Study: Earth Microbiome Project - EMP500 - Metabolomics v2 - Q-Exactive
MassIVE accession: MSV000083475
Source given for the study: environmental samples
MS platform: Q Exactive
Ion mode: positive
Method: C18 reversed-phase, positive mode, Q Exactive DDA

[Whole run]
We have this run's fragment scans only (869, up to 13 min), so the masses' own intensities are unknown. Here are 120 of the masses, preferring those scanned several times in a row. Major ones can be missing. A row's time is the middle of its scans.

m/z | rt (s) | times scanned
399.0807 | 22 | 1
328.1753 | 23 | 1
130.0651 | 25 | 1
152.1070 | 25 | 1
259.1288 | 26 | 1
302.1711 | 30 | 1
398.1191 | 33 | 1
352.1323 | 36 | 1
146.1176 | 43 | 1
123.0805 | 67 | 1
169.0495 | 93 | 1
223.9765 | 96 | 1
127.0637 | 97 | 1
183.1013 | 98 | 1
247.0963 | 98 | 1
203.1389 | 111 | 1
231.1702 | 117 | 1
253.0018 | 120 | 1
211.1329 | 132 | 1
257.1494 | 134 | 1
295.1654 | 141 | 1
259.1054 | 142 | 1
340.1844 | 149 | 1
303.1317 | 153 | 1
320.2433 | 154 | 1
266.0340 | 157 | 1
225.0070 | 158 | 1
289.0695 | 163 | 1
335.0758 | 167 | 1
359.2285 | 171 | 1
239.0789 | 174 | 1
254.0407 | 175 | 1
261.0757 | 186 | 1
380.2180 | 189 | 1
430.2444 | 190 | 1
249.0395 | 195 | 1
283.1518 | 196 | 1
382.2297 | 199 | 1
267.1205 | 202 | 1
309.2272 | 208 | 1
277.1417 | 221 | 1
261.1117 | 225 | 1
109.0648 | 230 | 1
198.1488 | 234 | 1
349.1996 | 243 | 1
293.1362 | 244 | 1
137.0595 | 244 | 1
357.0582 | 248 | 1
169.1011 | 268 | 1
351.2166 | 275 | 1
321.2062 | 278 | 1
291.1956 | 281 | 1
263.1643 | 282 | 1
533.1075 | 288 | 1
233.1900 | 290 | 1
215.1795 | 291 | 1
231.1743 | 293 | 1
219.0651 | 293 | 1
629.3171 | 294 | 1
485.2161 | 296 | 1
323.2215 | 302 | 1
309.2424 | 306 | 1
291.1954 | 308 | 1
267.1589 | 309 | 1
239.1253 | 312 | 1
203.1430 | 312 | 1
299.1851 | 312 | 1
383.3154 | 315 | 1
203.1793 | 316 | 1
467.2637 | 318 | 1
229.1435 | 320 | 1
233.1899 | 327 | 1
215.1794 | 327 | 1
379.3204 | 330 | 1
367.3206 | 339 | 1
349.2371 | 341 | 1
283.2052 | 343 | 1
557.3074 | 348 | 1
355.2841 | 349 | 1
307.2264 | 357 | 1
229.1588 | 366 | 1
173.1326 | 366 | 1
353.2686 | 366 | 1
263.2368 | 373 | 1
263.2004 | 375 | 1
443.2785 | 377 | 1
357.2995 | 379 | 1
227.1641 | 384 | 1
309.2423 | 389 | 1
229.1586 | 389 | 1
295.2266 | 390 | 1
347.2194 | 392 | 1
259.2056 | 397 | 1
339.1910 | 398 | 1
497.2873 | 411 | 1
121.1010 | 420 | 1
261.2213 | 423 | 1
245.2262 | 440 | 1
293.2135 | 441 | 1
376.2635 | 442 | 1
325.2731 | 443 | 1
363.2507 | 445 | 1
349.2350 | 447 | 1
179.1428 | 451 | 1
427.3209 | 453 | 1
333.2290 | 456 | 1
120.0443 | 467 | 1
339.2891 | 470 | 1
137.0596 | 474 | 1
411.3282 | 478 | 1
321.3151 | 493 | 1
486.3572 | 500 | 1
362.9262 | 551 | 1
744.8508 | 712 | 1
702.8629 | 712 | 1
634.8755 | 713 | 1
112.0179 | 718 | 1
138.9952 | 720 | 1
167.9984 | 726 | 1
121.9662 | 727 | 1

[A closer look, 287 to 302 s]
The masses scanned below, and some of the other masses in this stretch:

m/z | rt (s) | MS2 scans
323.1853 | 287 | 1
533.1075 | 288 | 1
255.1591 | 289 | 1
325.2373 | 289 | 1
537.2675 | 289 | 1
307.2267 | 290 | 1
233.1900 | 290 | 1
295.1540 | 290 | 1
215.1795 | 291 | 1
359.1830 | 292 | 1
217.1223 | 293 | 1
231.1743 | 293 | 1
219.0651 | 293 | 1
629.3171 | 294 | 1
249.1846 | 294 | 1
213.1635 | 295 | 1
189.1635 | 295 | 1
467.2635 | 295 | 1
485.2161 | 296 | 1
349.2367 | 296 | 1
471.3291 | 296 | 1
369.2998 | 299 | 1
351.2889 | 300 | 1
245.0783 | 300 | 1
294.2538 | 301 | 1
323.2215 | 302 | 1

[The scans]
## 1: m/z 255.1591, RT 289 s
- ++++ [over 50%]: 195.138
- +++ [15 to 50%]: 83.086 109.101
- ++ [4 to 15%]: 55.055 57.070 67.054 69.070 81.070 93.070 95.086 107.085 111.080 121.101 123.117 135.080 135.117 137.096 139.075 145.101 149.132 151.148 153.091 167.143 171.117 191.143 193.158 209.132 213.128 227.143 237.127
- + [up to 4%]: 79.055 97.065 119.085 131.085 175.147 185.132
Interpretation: Losses from the precursor: C2H4O2 to 195.138, C6H10O4 to 109.101. Assigned ions: 195.138 C12H19O2+, 109.101 C8H13+, 83.086 C6H11+. Ion C14H23O4+, likely [M+H]+ of C14H22O4; structure open.

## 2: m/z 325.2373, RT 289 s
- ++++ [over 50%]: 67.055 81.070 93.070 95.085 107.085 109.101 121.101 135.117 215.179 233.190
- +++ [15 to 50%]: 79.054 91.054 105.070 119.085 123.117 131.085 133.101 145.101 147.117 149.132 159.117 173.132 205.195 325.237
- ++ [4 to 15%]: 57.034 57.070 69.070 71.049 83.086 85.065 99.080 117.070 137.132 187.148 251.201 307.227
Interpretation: Losses from the precursor: H2O to 307.227. Fragments: 233.190 C16H25O+, 215.179 C16H23+, 135.117 C10H15+, 95.085 C7H11+, 81.070 C6H9+, 67.055 C5H7+. Likely the lipid MG 16:3 (C19H32O4, [M+H]+).

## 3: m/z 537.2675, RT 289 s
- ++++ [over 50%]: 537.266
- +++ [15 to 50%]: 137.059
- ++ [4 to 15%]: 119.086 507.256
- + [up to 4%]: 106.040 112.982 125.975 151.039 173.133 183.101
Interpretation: Losses from the precursor: CH2O to 507.256. Ion C26H42NaO10+, likely [M+Na]+ of C26H42O10; structure open. Another ion of the same compound would help confirm this.

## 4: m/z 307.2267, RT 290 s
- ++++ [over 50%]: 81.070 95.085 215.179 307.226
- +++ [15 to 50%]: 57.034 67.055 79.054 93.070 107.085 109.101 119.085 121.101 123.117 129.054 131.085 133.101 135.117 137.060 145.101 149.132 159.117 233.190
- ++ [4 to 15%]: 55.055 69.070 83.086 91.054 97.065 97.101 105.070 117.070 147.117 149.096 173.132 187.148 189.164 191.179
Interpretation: Comes out with scan 2, and the two masses fit one molecule, C19H32O4, as [M+H]+ there and [M+H-H2O]+ here. Peaks explained: 215.179 C16H23+, 95.085 C7H11+, 81.070 C6H9+. A weak lead: MG 16:3, C19H32O4, [M+H-H2O]+.

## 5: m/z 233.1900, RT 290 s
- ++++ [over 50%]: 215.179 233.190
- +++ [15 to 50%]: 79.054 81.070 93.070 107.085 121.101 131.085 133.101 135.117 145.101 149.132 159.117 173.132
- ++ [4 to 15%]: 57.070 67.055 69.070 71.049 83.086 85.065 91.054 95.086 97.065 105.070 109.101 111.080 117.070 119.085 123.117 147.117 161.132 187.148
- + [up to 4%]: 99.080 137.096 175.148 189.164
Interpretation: Assigned ions: 215.179 C16H23+, 149.132 C11H17+, 135.117 C10H15+, 107.085 C8H11+, 93.070 C7H9+, 79.054 C6H7+. Composition C16H25O+; not identified further.

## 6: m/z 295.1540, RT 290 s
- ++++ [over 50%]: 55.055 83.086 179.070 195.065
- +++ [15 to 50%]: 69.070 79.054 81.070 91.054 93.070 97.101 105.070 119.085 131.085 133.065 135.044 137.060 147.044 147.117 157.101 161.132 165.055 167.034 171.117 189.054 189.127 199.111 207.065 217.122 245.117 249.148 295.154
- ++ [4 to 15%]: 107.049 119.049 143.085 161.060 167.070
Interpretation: Assigned ions: 179.070 C10H11O3+, 83.086 C6H11+, 55.055 C4H7+. Composition C16H23O5+; not identified further.

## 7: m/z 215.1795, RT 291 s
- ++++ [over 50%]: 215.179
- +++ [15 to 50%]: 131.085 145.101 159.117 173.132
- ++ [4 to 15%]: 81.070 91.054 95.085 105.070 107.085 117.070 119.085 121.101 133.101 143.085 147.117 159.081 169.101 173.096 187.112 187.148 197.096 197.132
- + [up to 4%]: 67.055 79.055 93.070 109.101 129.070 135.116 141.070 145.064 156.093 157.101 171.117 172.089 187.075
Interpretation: Peaks explained: 173.132 C13H17+, 159.117 C12H15+, 145.101 C11H13+, 131.085 C10H11+. Composition C16H23+; not identified further.

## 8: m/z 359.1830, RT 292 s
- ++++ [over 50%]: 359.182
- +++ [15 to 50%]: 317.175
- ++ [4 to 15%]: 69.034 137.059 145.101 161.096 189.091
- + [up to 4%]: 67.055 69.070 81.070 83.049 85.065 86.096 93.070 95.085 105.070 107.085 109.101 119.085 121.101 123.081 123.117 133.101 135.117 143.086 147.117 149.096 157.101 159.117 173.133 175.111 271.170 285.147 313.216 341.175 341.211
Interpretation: Small ions: 145.101 C11H13+, 119.085 C9H11+, 86.096 C5H12N+, 81.070 C6H9+, 69.034 C4H5O+. No confident formula. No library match.

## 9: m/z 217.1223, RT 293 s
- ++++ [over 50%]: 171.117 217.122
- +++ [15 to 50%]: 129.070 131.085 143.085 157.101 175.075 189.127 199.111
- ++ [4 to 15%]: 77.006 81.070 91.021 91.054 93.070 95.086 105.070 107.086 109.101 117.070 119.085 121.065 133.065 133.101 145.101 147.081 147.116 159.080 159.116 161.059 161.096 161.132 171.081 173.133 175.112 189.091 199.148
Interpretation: Peaks explained: 199.111 C14H15O+, 171.117 C13H15+. Composition C14H17O2+; not identified further.

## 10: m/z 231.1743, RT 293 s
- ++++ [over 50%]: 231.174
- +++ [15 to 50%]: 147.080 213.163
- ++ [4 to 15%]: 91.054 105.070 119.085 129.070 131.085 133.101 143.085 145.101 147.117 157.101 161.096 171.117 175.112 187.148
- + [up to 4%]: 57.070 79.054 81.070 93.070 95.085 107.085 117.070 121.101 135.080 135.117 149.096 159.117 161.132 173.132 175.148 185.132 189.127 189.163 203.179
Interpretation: Assigned product ions: 213.163 C16H21+, 147.117 C11H15+, 147.080 C10H11O+. Composition C16H23O+; not identified further.

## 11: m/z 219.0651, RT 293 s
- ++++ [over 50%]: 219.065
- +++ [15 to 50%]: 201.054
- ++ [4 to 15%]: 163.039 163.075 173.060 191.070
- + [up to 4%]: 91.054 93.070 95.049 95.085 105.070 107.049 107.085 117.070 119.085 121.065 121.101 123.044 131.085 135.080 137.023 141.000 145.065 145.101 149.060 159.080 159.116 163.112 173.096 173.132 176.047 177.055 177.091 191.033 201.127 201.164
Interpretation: Fragments: 201.054 C12H9O3+, 191.070 C11H11O3+, 163.075 C10H11O2+. Ion C12H11O4+, likely [M+H]+ of C12H10O4; structure open.
Chance of each structure for C12H10O4 [M+H]+: Orthosporinin, CC=Cc1cc2cc(O)cc(O)c2c(=O)o1: 0.21; other: 0.79

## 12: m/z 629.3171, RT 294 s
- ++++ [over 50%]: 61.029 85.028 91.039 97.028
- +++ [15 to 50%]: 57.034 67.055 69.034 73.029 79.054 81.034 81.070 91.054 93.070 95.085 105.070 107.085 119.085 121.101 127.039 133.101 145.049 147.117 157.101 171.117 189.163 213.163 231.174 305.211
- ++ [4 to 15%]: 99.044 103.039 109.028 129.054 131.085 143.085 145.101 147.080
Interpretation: Losses from the precursor: C12H20O10 to 305.211. Ion formula probably C31H49O13+.

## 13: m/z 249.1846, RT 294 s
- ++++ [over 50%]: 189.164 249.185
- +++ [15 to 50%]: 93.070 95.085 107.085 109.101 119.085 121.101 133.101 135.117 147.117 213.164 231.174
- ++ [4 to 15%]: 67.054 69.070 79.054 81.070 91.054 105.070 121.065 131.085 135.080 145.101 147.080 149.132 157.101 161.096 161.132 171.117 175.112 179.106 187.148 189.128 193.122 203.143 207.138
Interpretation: Assigned ions: 231.174 C16H23O+, 189.164 C14H21+, 147.117 C11H15+, 135.117 C10H15+, 95.085 C7H11+, 93.070 C7H9+. Composition C16H25O2+; not identified further.

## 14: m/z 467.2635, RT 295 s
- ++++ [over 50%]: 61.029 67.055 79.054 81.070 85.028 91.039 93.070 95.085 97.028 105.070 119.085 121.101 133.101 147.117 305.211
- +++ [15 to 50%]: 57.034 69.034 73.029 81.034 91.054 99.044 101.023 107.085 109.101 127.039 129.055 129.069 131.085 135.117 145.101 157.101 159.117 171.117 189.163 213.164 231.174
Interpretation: Losses from the precursor: C6H10O5 to 305.211. Assigned ions: 93.070 C7H9+, 91.039 C3H7O3+, 85.028 C4H5O2+. Likely the lipid MGMG 16:4 (C25H40O9, [M+H-H2O]+).

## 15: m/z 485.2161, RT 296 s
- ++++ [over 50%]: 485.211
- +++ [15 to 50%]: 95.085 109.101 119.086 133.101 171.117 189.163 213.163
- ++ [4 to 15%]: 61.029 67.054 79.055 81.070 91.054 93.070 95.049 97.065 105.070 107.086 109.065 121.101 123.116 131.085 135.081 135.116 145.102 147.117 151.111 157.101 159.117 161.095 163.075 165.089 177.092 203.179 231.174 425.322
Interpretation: Formula candidates: C27H33O8+, score 0.76. Assuming C27H33O8+: assigned ions: 213.163 C16H21+, 119.086 C9H11+. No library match.

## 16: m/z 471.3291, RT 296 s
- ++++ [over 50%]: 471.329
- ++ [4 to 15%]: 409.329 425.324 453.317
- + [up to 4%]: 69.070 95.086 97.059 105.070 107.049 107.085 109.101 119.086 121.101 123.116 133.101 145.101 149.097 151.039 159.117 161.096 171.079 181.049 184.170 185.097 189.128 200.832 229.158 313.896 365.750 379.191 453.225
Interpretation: Losses from the precursor: CH2O2 to 425.324. Peaks explained: 425.324 C23H46NaO5+, 409.329 C23H46NaO4+, 151.039 C8H7O3+, 95.086 C7H11+. Ion formula probably C24H48NaO7+.

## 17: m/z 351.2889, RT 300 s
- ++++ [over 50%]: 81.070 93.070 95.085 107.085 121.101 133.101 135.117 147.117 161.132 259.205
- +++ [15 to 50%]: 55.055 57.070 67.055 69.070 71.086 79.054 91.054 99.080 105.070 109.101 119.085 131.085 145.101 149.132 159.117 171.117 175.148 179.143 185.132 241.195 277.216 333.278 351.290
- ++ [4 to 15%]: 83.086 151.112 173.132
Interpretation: Losses from the precursor: H2O to 333.278. Composition C22H39O3+; not identified further. This scan alone may not settle the call.

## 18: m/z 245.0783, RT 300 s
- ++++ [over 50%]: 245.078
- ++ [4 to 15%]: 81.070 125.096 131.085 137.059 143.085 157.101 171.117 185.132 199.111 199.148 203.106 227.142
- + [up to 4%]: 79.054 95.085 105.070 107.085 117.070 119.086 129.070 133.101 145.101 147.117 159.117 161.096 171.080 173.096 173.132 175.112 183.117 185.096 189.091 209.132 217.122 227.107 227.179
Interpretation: Fragment formulas: 143.085 C11H11+, 131.085 C10H11+. Ion formula probably C12H14NaO4+.

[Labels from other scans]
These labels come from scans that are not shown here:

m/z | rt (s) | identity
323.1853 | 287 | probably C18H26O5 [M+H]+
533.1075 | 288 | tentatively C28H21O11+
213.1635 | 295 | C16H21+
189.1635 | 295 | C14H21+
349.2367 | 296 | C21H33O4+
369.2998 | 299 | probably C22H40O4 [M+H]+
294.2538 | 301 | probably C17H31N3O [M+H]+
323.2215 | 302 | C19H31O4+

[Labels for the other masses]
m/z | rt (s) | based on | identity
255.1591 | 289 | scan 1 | probably C14H22O4 [M+H]+
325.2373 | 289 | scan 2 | likely MG 16:3, C19H32O4 [M+H]+
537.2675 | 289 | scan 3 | probably C26H42O10 [M+Na]+
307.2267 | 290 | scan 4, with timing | probably [M+H-H2O]+ of the molecule that gives 325.2373 (likely MG 16:3)
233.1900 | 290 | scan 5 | C16H25O+
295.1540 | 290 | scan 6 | C16H23O5+
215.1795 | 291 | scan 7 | C16H23+
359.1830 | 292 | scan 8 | unassigned
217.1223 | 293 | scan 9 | C14H17O2+
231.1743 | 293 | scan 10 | C16H23O+
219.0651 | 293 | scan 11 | probably C12H10O4 [M+H]+
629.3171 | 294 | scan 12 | tentatively C31H49O13+
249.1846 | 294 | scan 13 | C16H25O2+
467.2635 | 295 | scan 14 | likely MGMG 16:4, C25H40O9 [M+H-H2O]+
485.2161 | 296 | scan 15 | unassigned
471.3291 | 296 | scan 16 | tentatively C24H48NaO7+
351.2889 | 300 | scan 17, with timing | probably [M+H-H2O]+ of the molecule that gives 369.2998 (C22H40O4)
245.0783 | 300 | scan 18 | tentatively C12H14NaO4+

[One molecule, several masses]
- At 289 s, 2 masses probably come from one molecule, likely MG 16:3 (C19H32O4): 325.2373 [M+H]+ and 307.2267 [M+H-H2O]+.
- At 299 s, 2 masses probably come from one molecule, C22H40O4: 369.2998 [M+H]+ and 351.2889 [M+H-H2O]+.